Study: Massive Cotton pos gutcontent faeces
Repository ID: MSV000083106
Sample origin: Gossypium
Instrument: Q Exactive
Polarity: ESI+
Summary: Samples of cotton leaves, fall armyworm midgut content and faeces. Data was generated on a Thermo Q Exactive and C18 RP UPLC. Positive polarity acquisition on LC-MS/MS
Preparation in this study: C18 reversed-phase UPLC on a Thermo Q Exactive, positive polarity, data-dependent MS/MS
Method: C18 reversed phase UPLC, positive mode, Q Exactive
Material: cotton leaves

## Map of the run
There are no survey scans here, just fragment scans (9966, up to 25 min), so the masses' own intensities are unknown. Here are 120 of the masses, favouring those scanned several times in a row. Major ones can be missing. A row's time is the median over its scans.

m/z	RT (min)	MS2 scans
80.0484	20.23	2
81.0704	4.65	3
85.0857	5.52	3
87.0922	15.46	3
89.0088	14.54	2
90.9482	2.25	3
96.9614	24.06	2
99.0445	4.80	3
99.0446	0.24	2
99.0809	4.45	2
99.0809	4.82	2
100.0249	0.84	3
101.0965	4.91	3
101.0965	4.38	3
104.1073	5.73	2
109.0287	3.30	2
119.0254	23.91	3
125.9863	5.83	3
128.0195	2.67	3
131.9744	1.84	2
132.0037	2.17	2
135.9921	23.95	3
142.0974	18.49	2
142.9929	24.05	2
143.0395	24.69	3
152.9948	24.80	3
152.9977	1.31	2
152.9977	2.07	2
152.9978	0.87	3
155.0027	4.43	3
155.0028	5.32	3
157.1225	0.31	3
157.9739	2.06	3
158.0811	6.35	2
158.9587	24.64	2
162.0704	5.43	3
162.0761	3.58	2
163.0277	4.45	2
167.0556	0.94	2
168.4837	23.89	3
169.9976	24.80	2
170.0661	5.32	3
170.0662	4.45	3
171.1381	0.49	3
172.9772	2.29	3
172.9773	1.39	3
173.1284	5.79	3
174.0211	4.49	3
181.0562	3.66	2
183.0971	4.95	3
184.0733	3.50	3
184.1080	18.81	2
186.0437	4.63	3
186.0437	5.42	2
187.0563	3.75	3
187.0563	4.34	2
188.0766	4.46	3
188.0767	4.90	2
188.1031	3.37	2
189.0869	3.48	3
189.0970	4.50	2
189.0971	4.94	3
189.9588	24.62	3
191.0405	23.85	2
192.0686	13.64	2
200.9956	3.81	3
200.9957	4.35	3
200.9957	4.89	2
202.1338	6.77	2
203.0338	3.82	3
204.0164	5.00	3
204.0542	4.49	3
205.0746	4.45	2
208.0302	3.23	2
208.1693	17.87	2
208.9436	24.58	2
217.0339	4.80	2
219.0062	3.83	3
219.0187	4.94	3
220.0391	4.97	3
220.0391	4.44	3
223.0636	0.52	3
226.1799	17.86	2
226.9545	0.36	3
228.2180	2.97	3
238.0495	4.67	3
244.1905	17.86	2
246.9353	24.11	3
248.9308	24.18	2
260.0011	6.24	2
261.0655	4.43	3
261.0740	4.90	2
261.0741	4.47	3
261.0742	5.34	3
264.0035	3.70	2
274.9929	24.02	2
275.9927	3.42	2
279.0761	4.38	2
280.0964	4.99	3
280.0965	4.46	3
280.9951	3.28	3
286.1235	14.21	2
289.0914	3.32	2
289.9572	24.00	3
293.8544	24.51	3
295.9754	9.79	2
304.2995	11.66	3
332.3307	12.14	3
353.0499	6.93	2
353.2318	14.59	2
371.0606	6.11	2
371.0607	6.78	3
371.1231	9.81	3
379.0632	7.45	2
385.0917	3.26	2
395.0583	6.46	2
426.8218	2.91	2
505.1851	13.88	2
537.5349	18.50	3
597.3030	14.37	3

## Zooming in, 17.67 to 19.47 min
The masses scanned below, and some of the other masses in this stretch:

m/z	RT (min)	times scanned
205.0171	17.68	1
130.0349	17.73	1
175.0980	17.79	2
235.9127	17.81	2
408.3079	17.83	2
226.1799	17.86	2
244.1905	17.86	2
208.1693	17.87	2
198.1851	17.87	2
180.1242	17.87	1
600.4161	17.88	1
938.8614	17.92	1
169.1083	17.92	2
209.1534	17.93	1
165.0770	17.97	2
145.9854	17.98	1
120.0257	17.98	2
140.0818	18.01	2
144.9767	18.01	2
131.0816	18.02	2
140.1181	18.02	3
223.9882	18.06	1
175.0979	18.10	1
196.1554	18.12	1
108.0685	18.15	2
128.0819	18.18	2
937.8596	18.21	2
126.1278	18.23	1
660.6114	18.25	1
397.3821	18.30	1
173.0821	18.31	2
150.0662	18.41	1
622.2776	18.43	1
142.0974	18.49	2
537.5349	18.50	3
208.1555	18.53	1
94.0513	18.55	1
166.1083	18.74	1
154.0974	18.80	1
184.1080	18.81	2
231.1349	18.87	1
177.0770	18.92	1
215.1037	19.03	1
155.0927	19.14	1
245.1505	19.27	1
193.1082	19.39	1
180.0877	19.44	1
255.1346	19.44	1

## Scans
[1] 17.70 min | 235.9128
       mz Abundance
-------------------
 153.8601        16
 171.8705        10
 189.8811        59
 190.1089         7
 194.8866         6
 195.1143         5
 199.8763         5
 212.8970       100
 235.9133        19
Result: Reads as inorganic or metal-containing ion. Estimated probability 0.80.

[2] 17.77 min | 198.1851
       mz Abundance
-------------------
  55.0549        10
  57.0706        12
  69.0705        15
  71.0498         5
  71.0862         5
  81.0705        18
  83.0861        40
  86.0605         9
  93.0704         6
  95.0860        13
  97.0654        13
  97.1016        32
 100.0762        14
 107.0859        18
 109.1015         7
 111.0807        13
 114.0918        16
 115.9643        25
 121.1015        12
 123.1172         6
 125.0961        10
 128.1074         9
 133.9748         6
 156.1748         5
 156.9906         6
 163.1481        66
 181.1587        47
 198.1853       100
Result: Level 3: related to the [M+H-H2O]+ ion of 12-Hydroxy lauric acid, O=C(O)CCCCCCCCCCCO, with +HN -O (-0.9840 Da). Ion formula C12H24NO+. Suggests O replaced by NH (such as acid to amide). The scaffold is a hypothesis.
Assigned peaks:
- 198.1853 C12H24NO+ (precursor)
- 181.1587 C12H21O+
- 163.1481 C12H19+
- 128.1074 C7H14NO+
- 125.0961 C8H13O+
- 123.1172 C9H15+
- 121.1015 C9H13+
- 114.0918 C6H12NO+
- 111.0807 C7H11O+
- 109.1015 C8H13+
- 107.0859 C8H11+
- 100.0762 C5H10NO+
- 97.1016 C7H13+
- 97.0654 C6H9O+
- 95.0860 C7H11+
- 93.0704 C7H9+
- 83.0861 C6H11+
- 81.0705 C6H9+
- 71.0862 C5H11+
- 71.0498 C4H7O+
- 69.0705 C5H9+
- 57.0706 C4H9+
- 55.0549 C4H7+

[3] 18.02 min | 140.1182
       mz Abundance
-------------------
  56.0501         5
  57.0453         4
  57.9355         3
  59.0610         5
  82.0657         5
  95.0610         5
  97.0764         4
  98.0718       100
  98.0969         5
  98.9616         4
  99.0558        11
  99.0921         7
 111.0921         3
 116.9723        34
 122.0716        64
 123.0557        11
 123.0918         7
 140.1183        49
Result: Ion formula C7H14N3+; adduct and structure open.

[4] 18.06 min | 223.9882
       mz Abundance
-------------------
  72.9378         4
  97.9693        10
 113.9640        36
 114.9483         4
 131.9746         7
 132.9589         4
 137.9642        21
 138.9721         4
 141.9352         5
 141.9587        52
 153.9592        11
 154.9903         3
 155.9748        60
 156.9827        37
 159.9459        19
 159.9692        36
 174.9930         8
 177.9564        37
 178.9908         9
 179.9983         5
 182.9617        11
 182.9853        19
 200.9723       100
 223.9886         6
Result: Reads as inorganic or metal-containing ion. Estimated probability 0.80.

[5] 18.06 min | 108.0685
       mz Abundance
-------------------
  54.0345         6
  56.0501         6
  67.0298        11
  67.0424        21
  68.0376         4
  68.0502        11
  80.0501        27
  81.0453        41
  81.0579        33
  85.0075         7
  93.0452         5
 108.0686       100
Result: Losses from the precursor: HCN to 81.0579. By mass alone: 93.0452 C5H5N2+, 81.0453 C4H5N2+, 80.0501 C5H6N+, 68.0502 C4H6N+, 67.0298 C3H3N2+, 54.0345 C3H4N+.

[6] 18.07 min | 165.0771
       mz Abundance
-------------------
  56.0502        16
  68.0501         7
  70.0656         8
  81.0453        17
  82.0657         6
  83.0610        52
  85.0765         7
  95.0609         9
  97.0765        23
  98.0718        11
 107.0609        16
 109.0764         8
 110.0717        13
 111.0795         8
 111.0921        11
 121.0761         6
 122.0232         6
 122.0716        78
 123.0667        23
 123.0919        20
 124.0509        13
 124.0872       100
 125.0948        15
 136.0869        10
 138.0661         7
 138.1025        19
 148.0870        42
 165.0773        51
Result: Ion C7H9N4O+, likely [M+H]+ of C7H8N4O; structure open. Estimated probability 0.86.
Assigned peaks:
- 165.0773 C7H9N4O+ (precursor)
- 138.0661 C6H8N3O+
- 124.0509 C5H6N3O+
- 123.0667 C5H7N4+
- 122.0716 C6H8N3+
- 110.0717 C5H8N3+
- 109.0764 C6H9N2+
- 107.0609 C6H7N2+
- 98.0718 C4H8N3+
- 97.0765 C5H9N2+
- 95.0609 C5H7N2+
- 83.0610 C4H7N2+
- 82.0657 C5H8N+
- 81.0453 C4H5N2+
- 70.0656 C4H8N+
- 68.0501 C4H6N+
- 56.0502 C3H6N+

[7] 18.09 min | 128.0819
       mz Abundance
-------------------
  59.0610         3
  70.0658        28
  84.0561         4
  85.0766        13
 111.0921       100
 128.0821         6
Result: Ion formula probably C5H10N3O+. Some main peaks are unassigned, so the spectrum may be mixed.

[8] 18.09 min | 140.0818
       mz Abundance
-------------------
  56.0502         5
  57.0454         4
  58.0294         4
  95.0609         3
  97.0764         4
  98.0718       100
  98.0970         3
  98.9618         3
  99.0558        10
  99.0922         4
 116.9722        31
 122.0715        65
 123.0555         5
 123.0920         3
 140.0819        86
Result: Ion C6H10N3O+, likely [M+H]+ of C6H9N3O; structure open. Estimated probability 0.84.
Assigned peaks:
- 140.0819 C6H10N3O+ (precursor)
- 123.0555 C6H7N2O+
- 122.0715 C6H8N3+
- 99.0558 C4H7N2O+
- 98.0718 C4H8N3+
- 97.0764 C5H9N2+
- 58.0294 C2H4NO+
- 57.0454 C2H5N2+
- 56.0502 C3H6N+

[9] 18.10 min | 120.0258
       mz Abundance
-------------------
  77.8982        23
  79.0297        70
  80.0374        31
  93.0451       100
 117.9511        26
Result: No confident match or formula.

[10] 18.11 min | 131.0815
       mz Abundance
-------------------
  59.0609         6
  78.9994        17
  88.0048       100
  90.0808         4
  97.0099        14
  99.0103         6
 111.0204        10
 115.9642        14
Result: Ion formula probably C5H11N2O2+. Another ion of the same compound would help confirm this. Some main peaks are unassigned, so the spectrum may be mixed.

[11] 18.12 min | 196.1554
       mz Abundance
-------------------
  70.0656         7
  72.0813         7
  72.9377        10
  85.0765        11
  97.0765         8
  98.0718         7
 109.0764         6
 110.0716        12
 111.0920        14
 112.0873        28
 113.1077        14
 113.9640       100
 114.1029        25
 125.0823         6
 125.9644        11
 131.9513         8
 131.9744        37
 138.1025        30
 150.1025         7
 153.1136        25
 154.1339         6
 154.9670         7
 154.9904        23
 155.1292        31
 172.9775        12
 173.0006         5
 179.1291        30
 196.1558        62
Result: Ion formula probably C9H18N5+. Estimated probability 0.57.
Assigned peaks:
- 196.1558 C9H18N5+ (precursor)
- 179.1291 C9H15N4+
- 155.1292 C7H15N4+
- 154.1339 C8H16N3+
- 153.1136 C7H13N4+
- 150.1025 C8H12N3+
- 138.1025 C7H12N3+
- 125.0823 C5H9N4+
- 114.1029 C5H12N3+
- 113.1077 C6H13N2+
- 112.0873 C5H10N3+
- 111.0920 C6H11N2+
- 110.0716 C5H8N3+
- 109.0764 C6H9N2+
- 98.0718 C4H8N3+
- 97.0765 C5H9N2+
- 85.0765 C4H9N2+
- 72.0813 C4H10N+
- 70.0656 C4H8N+

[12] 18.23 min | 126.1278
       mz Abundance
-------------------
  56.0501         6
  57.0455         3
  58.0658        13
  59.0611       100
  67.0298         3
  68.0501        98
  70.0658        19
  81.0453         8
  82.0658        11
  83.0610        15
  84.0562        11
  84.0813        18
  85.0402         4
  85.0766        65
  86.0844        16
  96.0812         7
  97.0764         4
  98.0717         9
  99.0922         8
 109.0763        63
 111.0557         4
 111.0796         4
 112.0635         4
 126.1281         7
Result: Ion C8H16N+, likely [M+H]+ of C8H15N; structure open.

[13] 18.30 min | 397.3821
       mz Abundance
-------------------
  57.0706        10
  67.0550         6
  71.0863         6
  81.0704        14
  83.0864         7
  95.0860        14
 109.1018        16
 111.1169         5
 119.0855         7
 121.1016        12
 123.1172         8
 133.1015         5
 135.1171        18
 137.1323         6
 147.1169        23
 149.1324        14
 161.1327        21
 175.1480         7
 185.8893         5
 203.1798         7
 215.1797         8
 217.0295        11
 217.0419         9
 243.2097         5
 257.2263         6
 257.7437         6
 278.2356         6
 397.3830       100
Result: Ion formula probably C29H49+. Estimated probability 0.82.
Candidates, with the chance of each:
- Stigmastane-3,6-diol, CCC(CCC(C)C1CCC2C3CC(O)C4CC(O)CCC4(C)C3CCC12C)C(C)C as [M+H-2H2O]+: 0.16
- C=CC(CCC(C)C1CCC2C3CC=C4CCCCC4(C)C3CCC12C)C(C)C as [M+H]+: 0.05
- 24R,26-dimethylcholest-5-en-3beta-ol, CCC(C)C(C)CCC(C)C1CCC2C3CC=C4CC(O)CCC4(C)C3CCC12C as [M+H-H2O]+: 0.03
- none of these: 0.76
Assigned peaks:
- 397.3830 C29H49+ (precursor)
- 257.2263 C19H29+
- 215.1797 C16H23+
- 203.1798 C15H23+
- 175.1480 C13H19+
- 161.1327 C12H17+
- 149.1324 C11H17+
- 147.1169 C11H15+
- 137.1323 C10H17+
- 135.1171 C10H15+
- 133.1015 C10H13+
- 123.1172 C9H15+
- 121.1016 C9H13+
- 119.0855 C9H11+
- 111.1169 C8H15+
- 109.1018 C8H13+
- 95.0860 C7H11+
- 83.0864 C6H11+
- 81.0704 C6H9+
- 71.0863 C5H11+
- 67.0550 C5H7+
- 57.0706 C4H9+

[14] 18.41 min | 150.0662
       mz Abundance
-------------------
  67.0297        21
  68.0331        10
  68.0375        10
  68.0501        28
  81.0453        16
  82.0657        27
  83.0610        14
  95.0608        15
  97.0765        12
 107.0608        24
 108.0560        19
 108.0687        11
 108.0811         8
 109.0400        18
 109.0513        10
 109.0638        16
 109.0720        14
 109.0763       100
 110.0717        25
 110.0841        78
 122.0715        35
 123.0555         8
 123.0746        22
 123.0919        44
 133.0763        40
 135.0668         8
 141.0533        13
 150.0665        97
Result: Ion formula probably C7H8N3O+.

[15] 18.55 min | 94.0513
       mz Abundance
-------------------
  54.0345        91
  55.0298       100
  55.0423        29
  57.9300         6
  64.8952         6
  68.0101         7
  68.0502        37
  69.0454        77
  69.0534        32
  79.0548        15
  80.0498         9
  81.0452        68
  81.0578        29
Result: By mass alone: 81.0452 C4H5N2+, 80.0498 C5H6N+, 55.0298 C2H3N2+, 54.0345 C3H4N+.

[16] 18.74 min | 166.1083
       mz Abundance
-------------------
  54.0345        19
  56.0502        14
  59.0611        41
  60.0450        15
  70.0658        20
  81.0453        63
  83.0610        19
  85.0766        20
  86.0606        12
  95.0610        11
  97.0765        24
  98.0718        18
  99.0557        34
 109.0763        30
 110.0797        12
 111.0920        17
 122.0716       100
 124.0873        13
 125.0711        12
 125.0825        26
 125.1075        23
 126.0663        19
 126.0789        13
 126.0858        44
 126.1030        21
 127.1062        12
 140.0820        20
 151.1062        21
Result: Ion formula probably C7H12N5+. This spectrum alone may not be enough to confirm it. Estimated probability 0.79.
Assigned peaks:
- 126.1030 C6H12N3+
- 125.0825 C5H9N4+
- 124.0873 C6H10N3+
- 122.0716 C6H8N3+
- 111.0920 C6H11N2+
- 109.0763 C6H9N2+
- 98.0718 C4H8N3+
- 97.0765 C5H9N2+
- 95.0610 C5H7N2+
- 85.0766 C4H9N2+
- 83.0610 C4H7N2+
- 81.0453 C4H5N2+
- 70.0658 C4H8N+
- 59.0611 C2H7N2+
- 56.0502 C3H6N+
- 54.0345 C3H4N+

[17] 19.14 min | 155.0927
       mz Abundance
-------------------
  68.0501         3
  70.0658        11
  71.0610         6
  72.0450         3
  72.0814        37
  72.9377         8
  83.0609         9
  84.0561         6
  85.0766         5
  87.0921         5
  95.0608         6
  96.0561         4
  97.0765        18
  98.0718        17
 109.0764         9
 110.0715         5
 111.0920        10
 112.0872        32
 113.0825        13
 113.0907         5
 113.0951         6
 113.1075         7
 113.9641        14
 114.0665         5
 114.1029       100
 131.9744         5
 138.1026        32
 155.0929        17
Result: Ion formula probably C6H11N4O+.

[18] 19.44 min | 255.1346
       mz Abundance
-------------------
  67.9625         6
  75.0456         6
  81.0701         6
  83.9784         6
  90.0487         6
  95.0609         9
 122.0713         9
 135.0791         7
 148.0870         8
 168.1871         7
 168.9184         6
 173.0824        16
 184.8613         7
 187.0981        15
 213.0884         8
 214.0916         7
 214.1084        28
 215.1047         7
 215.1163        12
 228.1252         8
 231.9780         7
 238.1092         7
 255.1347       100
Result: Ion formula C13H15N6+; adduct and structure open. Another ion of the same compound would help confirm this. Estimated probability 0.92.
Assigned peaks:
- 255.1347 C13H15N6+ (precursor)
- 238.1092 C13H12N5+
- 228.1252 C12H14N5+
- 215.1163 C11H13N5+•
- 215.1047 C10H11N6+
- 213.0884 C10H9N6+
- 187.0981 C10H11N4+
- 173.0824 C9H9N4+
- 148.0870 C8H10N3+
- 135.0791 C7H9N3+•
- 122.0713 C6H8N3+
- 95.0609 C5H7N2+
- 81.0701 C6H9+

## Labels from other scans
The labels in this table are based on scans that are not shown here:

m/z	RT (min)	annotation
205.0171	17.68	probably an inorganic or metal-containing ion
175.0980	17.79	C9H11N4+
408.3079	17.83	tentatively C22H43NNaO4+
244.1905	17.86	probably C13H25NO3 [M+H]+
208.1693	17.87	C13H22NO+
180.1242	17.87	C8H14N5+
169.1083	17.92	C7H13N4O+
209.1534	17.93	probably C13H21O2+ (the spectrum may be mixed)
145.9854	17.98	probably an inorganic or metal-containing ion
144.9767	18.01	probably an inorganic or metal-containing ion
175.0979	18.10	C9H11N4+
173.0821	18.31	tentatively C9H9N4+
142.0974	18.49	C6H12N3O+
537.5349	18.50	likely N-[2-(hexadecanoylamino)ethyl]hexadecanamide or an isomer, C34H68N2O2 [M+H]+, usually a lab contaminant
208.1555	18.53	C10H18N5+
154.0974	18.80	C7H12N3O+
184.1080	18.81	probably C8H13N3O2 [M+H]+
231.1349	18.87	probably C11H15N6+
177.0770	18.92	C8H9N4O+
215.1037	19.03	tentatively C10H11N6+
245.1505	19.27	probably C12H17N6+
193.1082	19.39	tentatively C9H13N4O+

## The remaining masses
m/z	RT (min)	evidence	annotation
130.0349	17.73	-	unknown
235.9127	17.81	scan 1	probably an inorganic or metal-containing ion
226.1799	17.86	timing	probably [M+H-H2O]+ of the molecule that gives 244.1905 (C13H25NO3)
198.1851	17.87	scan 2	C12H24NO+
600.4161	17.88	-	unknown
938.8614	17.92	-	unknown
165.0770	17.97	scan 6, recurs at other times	probably C7H8N4O [M+H]+ (perhaps background, or a peak's tail)
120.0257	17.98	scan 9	unknown
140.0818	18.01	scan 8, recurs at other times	probably C6H9N3O [M+H]+ (perhaps background, or a peak's tail)
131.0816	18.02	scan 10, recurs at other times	tentatively C5H11N2O2+ (the spectrum may be mixed) (perhaps background, or a peak's tail)
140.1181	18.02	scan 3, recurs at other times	probably C7H14N3+ (perhaps background, or a peak's tail)
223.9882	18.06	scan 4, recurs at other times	probably an inorganic or metal-containing ion (perhaps background, or a peak's tail)
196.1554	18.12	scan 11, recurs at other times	tentatively C9H18N5+ (perhaps background, or a peak's tail)
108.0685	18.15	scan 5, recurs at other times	unknown (perhaps background, or a peak's tail)
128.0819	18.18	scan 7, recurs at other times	tentatively C5H10N3O+ (the spectrum may be mixed) (perhaps background, or a peak's tail)
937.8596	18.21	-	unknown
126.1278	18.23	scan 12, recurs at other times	probably C8H15N [M+H]+ (perhaps background, or a peak's tail)
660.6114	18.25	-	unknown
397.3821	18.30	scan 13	tentatively C29H49+
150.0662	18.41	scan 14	tentatively C7H8N3O+
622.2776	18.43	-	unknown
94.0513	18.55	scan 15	unknown
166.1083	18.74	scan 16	tentatively C7H12N5+
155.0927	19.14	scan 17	tentatively C6H11N4O+
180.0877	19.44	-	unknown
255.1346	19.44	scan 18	probably C13H15N6+

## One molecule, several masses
- At 17.86 min, 2 masses probably come from one molecule, C13H25NO3: 244.1905 [M+H]+ and 226.1799 [M+H-H2O]+.